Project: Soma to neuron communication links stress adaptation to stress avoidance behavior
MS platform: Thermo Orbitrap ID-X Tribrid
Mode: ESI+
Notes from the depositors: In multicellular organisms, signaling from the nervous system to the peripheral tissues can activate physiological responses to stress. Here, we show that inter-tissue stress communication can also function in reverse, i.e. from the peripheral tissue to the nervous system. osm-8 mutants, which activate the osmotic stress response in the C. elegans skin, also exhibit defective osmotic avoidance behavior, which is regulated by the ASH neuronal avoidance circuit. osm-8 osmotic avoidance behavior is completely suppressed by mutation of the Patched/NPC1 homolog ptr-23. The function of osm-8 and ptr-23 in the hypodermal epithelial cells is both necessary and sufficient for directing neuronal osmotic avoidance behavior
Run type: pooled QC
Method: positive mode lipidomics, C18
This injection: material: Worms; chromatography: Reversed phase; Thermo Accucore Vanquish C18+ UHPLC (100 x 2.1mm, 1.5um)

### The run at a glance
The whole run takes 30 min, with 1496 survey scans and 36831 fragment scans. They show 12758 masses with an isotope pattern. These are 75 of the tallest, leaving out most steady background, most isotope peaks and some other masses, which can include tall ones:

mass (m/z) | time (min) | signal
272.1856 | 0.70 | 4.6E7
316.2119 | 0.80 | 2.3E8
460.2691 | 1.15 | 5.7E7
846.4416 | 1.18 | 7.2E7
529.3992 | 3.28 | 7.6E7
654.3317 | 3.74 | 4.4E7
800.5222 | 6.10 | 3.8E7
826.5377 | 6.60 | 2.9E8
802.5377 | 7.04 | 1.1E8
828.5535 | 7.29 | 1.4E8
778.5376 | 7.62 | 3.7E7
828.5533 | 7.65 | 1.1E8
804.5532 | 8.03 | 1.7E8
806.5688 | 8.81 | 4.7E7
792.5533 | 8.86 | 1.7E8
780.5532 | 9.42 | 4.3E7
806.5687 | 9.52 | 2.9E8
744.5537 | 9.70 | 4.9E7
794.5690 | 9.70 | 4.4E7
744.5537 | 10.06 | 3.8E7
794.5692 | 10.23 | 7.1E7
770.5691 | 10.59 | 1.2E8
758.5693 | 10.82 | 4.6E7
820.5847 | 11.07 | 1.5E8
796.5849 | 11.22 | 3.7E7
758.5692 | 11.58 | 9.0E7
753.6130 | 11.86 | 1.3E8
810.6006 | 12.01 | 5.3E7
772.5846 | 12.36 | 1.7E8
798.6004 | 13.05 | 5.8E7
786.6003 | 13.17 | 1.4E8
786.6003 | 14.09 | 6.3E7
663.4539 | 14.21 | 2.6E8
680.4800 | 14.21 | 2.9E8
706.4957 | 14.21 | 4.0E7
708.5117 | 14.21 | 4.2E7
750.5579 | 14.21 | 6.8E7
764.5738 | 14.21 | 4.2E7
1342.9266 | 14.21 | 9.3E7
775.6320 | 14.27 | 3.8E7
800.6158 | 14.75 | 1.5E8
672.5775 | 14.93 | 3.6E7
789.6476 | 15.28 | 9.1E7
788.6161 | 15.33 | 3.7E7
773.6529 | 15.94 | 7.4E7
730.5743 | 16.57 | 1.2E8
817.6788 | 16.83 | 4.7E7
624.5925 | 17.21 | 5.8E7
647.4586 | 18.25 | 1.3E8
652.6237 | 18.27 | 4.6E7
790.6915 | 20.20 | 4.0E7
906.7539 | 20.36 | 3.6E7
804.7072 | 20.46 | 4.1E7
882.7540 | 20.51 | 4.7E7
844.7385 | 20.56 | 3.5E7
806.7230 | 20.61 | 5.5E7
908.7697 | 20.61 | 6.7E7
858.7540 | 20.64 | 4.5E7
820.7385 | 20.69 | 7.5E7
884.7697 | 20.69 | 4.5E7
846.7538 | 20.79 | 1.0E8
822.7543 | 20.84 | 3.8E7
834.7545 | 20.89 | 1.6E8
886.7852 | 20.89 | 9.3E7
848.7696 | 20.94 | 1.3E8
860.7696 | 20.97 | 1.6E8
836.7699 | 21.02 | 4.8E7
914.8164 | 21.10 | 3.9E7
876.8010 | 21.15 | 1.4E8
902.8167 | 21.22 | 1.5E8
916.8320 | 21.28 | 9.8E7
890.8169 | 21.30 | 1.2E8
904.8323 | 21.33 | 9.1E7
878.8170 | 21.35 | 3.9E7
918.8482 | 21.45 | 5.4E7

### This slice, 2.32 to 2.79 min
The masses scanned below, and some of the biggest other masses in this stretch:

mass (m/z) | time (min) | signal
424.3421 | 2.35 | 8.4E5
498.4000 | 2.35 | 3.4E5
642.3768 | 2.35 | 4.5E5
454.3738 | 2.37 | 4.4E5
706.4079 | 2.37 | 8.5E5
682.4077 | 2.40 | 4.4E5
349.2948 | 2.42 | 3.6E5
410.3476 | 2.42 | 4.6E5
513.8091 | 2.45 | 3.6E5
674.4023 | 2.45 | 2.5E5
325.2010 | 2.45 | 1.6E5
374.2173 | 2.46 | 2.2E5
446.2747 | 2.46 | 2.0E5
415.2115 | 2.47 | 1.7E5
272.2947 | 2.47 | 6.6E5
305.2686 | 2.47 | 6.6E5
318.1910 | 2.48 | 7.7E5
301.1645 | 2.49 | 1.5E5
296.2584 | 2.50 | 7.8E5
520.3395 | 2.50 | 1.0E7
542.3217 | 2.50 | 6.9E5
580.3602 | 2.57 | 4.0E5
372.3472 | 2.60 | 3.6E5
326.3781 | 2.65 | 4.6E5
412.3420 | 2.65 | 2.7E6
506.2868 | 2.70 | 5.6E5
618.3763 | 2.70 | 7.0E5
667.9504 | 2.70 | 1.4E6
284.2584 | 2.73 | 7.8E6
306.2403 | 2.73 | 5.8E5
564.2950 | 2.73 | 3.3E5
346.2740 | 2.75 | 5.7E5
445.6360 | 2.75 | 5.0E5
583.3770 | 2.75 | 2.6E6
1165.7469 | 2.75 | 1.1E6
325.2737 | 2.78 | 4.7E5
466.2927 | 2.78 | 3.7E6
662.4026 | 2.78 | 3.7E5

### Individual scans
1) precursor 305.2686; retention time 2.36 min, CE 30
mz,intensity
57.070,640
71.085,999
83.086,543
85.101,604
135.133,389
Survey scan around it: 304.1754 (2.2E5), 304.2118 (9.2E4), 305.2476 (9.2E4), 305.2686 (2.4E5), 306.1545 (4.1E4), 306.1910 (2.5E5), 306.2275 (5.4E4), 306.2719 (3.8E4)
Composition C17H37O4+; not identified further. (p = 0.96).
Chance of each structure for C17H36O4 [M+H]+: 0.09 2-[2-(2-undecoxyethoxy)ethoxy]ethanol, CCCCCCCCCCCOCCOCCOCCO | 0.03 1-O-(2R-hydroxy-tetradecyl)-glycerol, CCCCCCCCCCCCC(O)COCC(O)CO | 0.88 none of these
Peak formulas, by exact mass: 57.070 = C4H9+ | 71.085 = C5H11+ | 83.086 = C6H11+ | 85.101 = C6H13+

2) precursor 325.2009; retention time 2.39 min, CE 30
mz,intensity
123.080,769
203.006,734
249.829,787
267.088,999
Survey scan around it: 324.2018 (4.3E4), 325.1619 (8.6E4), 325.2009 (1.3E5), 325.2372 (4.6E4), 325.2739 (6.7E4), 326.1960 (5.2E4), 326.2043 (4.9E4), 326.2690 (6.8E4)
Best ion formula, uncertain: C18H29O5+. This scan alone may not settle the call. Some main peaks are unassigned, so the spectrum may be mixed. The spectrum may be mixed.

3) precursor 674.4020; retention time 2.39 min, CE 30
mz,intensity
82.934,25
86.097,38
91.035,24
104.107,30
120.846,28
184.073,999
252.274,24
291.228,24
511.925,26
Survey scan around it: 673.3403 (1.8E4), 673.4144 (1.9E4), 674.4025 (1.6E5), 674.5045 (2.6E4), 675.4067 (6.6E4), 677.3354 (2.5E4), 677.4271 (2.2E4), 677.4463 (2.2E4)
C34H61NO10P+; most likely C34H60NO10P as [M+H]+. No structure assigned. (p = 0.70). Likely class: Glycerophospholipids.
Peak formulas, by exact mass: 184.073 = C5H15NO4P+

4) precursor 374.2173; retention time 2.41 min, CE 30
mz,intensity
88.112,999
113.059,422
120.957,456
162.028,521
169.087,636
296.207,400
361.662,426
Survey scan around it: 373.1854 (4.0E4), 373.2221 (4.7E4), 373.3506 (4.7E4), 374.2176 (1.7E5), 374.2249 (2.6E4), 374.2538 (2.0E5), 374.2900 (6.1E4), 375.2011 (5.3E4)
Best ion formula, uncertain: C18H32NO7+. This scan alone may not settle the call. The spectrum may be mixed.

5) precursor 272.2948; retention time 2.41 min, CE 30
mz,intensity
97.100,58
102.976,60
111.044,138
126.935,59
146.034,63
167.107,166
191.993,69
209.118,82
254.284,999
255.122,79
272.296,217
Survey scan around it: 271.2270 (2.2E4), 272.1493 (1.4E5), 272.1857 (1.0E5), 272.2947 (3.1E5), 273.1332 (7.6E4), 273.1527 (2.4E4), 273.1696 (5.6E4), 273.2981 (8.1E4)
C17H38NO+; most likely C17H37NO as [M+H]+. No structure assigned. (p = 0.96).
Peak formulas, by exact mass: 97.100 = C7H13+ | 254.284 = C17H36N+ (H2O lost) | 272.296 = precursor

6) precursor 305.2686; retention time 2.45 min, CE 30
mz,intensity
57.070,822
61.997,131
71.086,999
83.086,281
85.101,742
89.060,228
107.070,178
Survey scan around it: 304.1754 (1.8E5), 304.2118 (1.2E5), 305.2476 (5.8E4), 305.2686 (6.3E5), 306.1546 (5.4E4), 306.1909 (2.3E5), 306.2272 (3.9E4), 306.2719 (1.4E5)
C17H37O4+; most likely C17H36O4 as [M+H]+. No structure assigned. (p = 0.99). Likely class: Organooxygen compounds.
Chance of each structure for C17H36O4 [M+H]+: 0.17 2-[2-(2-undecoxyethoxy)ethoxy]ethanol, CCCCCCCCCCCOCCOCCOCCO | 0.13 2-[2-[2-(8-methyldecoxy)ethoxy]ethoxy]ethanol, CCC(C)CCCCCCCOCCOCCOCCO | 0.70 none of these
Peak formulas, by exact mass: 57.070 = C4H9+ | 71.086 = C5H11+ | 83.086 = C6H11+ | 85.101 = C6H13+ | 107.070 = C4H11O3+ (C13H26O lost)

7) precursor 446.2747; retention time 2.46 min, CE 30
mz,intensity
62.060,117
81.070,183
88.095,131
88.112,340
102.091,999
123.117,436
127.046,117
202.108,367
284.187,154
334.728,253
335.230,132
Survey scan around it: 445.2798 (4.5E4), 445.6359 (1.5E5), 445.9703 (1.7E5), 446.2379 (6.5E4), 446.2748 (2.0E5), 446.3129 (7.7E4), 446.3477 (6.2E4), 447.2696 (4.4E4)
Formula candidates: C22H40NO8+, score 0.91. Under C22H40NO8+: fragments: 202.108 C9H16NO4+, 123.117 C9H15+, 81.070 C6H9+. The spectrum may be mixed.

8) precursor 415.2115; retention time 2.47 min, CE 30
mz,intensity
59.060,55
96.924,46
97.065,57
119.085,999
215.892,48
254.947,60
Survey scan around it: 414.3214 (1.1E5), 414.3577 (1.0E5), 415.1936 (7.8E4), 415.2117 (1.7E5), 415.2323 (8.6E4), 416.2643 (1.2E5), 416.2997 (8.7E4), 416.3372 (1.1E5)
Best ion formula, uncertain: C24H31O6+. (p = 0.82) The spectrum may be mixed.
Chance of each structure: 0.26 Schizandrin, COc1cc2c(c(OC)c1OC)-c1c(cc(OC)c(OC)c1OC)CC(C)(O)C(C)C2 as [M+H-H2O]+ | 0.05 Dimethyldibenzylidene sorbitol, Cc1ccc(C2OC3COC(c4ccc(C)c(C)c4)OC3C(C(O)CO)O2)cc1C as [M+H]+ | 0.69 none of these
Peak formulas, by exact mass: 97.065 = C6H9O+ | 119.085 = C9H11+

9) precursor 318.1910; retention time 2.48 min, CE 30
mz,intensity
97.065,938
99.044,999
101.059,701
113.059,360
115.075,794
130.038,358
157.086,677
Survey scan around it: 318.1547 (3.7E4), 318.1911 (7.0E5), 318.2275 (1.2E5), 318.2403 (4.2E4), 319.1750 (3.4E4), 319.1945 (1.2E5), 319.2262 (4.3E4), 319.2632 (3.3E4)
C15H28NO6+; most likely C15H24O6 as [M+NH4]+. No structure assigned. (p = 0.90).
Peak formulas, by exact mass: 97.065 = C6H9O+ | 99.044 = C5H7O2+ | 101.059 = C5H9O2+ | 113.059 = C6H9O2+ | 115.075 = C6H11O2+ | 157.086 = C8H13O3+ (C7H15NO3 lost)

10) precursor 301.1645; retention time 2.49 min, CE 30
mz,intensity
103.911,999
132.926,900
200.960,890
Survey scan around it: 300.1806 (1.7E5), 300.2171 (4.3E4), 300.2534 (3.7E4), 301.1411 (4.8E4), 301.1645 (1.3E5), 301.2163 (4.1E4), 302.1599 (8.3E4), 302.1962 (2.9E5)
Best ion formula, uncertain: C15H25O6+. This ion alone may not settle the call. Some main peaks are unassigned, so the spectrum may be mixed. The spectrum may be mixed.

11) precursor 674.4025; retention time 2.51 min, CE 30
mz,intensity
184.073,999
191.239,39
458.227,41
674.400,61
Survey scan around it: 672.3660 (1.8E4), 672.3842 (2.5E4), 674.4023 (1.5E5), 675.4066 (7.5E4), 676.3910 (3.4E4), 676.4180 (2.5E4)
Probably PS 28:3, C34H60NO10P, as [M+H]+. This scan alone may not settle the call. (p = 0.77).
Peak formulas, by exact mass: 184.073 = C5H15NO4P+ | 674.400 = precursor

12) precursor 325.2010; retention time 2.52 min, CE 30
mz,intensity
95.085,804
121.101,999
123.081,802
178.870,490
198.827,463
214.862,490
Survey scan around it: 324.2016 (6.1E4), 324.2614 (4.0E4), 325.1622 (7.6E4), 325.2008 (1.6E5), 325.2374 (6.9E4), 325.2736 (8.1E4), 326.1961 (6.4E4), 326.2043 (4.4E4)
Best ion formula, uncertain: C18H29O5+. This scan alone may not settle the call. (p = 0.88) The spectrum may be mixed.
Chance of each structure for C18H28O5 [M+H]+: 0.07 COC1C=CC(C)(O)C=CC(=O)OC(C)C(C)CCC2OC12C | 0.04 Albocycline D, C=C1C(O)CCC(C)C(C)OC(=O)C=CC(C)(O)C=CC1OC | 0.89 none of these
Peak formulas, by exact mass: 95.085 = C7H11+ | 121.101 = C9H13+ | 123.081 = C8H11O+

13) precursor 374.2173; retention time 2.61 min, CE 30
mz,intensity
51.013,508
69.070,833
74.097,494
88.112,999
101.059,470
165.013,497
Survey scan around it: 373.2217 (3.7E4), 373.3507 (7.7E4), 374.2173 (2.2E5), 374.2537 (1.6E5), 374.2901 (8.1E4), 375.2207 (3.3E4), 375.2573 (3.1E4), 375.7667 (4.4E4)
Best ion formula, uncertain: C18H32NO7+. This scan alone may not settle the call. (p = 0.74) The spectrum may be mixed.
Peak formulas, by exact mass: 69.070 = C5H9+ | 74.097 = C4H12N+ | 88.112 = C5H14N+ | 101.059 = C5H9O2+

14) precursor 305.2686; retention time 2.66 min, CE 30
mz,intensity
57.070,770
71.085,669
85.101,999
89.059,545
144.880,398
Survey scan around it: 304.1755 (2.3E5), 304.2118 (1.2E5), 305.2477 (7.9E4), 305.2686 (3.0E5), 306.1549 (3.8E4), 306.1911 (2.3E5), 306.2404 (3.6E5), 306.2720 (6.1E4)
C17H37O4+; most likely C17H36O4 as [M+H]+. No structure assigned. (p = 0.95). Likely class: Organooxygen compounds.
Chance of each structure for C17H36O4 [M+H]+: 0.35 2-[2-(2-undecoxyethoxy)ethoxy]ethanol, CCCCCCCCCCCOCCOCCOCCO | 0.03 CCCCCCCCCCOCCCOCCOCCO (in silico) | 0.62 none of these
Peak formulas, by exact mass: 57.070 = C4H9+ | 71.085 = C5H11+ | 85.101 = C6H13+

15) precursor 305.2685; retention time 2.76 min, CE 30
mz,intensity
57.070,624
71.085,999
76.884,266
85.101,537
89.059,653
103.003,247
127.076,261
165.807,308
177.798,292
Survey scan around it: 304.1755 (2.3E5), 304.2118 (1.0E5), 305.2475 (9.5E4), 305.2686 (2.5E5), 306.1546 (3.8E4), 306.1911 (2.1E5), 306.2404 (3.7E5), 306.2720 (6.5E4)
C17H37O4+; most likely C17H36O4 as [M+H]+. No structure assigned. (p = 0.94). Likely class: Organooxygen compounds.
Chance of each structure for C17H36O4 [M+H]+: 0.17 2-[2-(2-undecoxyethoxy)ethoxy]ethanol, CCCCCCCCCCCOCCOCCOCCO | 0.13 2-[2-[2-(8-methyldecoxy)ethoxy]ethoxy]ethanol, CCC(C)CCCCCCCOCCOCCOCCO | 0.70 none of these
Peak formulas, by exact mass: 57.070 = C4H9+ | 71.085 = C5H11+ | 85.101 = C6H13+ | 127.076 = C7H11O2+

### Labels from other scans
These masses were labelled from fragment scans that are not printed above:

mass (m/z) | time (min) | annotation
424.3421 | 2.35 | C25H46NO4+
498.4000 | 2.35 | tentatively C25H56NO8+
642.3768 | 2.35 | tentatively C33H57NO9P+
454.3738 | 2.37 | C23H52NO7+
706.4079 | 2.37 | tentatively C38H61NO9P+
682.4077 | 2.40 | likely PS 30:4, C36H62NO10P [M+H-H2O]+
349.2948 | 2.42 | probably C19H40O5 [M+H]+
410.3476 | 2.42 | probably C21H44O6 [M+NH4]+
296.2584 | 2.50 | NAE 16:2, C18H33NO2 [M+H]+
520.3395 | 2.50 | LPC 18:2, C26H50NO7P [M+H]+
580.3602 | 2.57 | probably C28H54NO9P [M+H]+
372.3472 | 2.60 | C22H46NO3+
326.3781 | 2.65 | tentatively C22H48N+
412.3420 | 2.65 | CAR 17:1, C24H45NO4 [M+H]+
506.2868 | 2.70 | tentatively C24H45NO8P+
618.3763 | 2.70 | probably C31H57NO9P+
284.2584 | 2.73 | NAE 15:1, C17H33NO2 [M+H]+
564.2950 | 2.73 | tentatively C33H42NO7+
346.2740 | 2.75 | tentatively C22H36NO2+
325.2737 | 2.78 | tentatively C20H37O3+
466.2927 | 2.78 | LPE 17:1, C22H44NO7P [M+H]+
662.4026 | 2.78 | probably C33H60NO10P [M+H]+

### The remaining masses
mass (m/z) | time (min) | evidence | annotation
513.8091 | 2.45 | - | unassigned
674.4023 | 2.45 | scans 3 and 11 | likely PS 28:3, C34H60NO10P [M+H]+
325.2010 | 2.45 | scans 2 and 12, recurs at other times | tentatively C18H29O5+ (the spectrum may be mixed) (perhaps background, or a peak's tail)
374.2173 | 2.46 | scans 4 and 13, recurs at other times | tentatively C18H32NO7+ (the spectrum may be mixed) (perhaps background, or a peak's tail)
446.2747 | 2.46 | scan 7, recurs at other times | unassigned (perhaps background, or a peak's tail)
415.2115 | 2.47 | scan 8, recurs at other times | tentatively C24H31O6+ (the spectrum may be mixed) (perhaps background, or a peak's tail)
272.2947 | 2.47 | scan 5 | probably C17H37NO [M+H]+
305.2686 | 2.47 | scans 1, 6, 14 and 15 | probably C17H36O4 [M+H]+
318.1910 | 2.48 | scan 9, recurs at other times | probably C15H24O6 [M+NH4]+ (perhaps background, or a peak's tail)
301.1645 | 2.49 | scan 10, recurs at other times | tentatively C15H25O6+ (the spectrum may be mixed) (perhaps background, or a peak's tail)
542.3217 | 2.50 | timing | probably [M+Na]+ of the molecule that gives 520.3395 (LPC 18:2)
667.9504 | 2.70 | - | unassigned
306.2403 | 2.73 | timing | probably [M+Na]+ of the molecule that gives 284.2584 (NAE 15:1)
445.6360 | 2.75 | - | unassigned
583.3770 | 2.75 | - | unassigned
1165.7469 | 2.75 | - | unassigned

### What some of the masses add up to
- At 2.50 min, 2 masses probably come from one molecule, LPC 18:2 (C26H50NO7P): 520.3395 [M+H]+ and 542.3217 [M+Na]+.
- At 2.73 min, 2 masses probably come from one molecule, NAE 15:1 (C17H33NO2): 284.2584 [M+H]+ and 306.2403 [M+Na]+.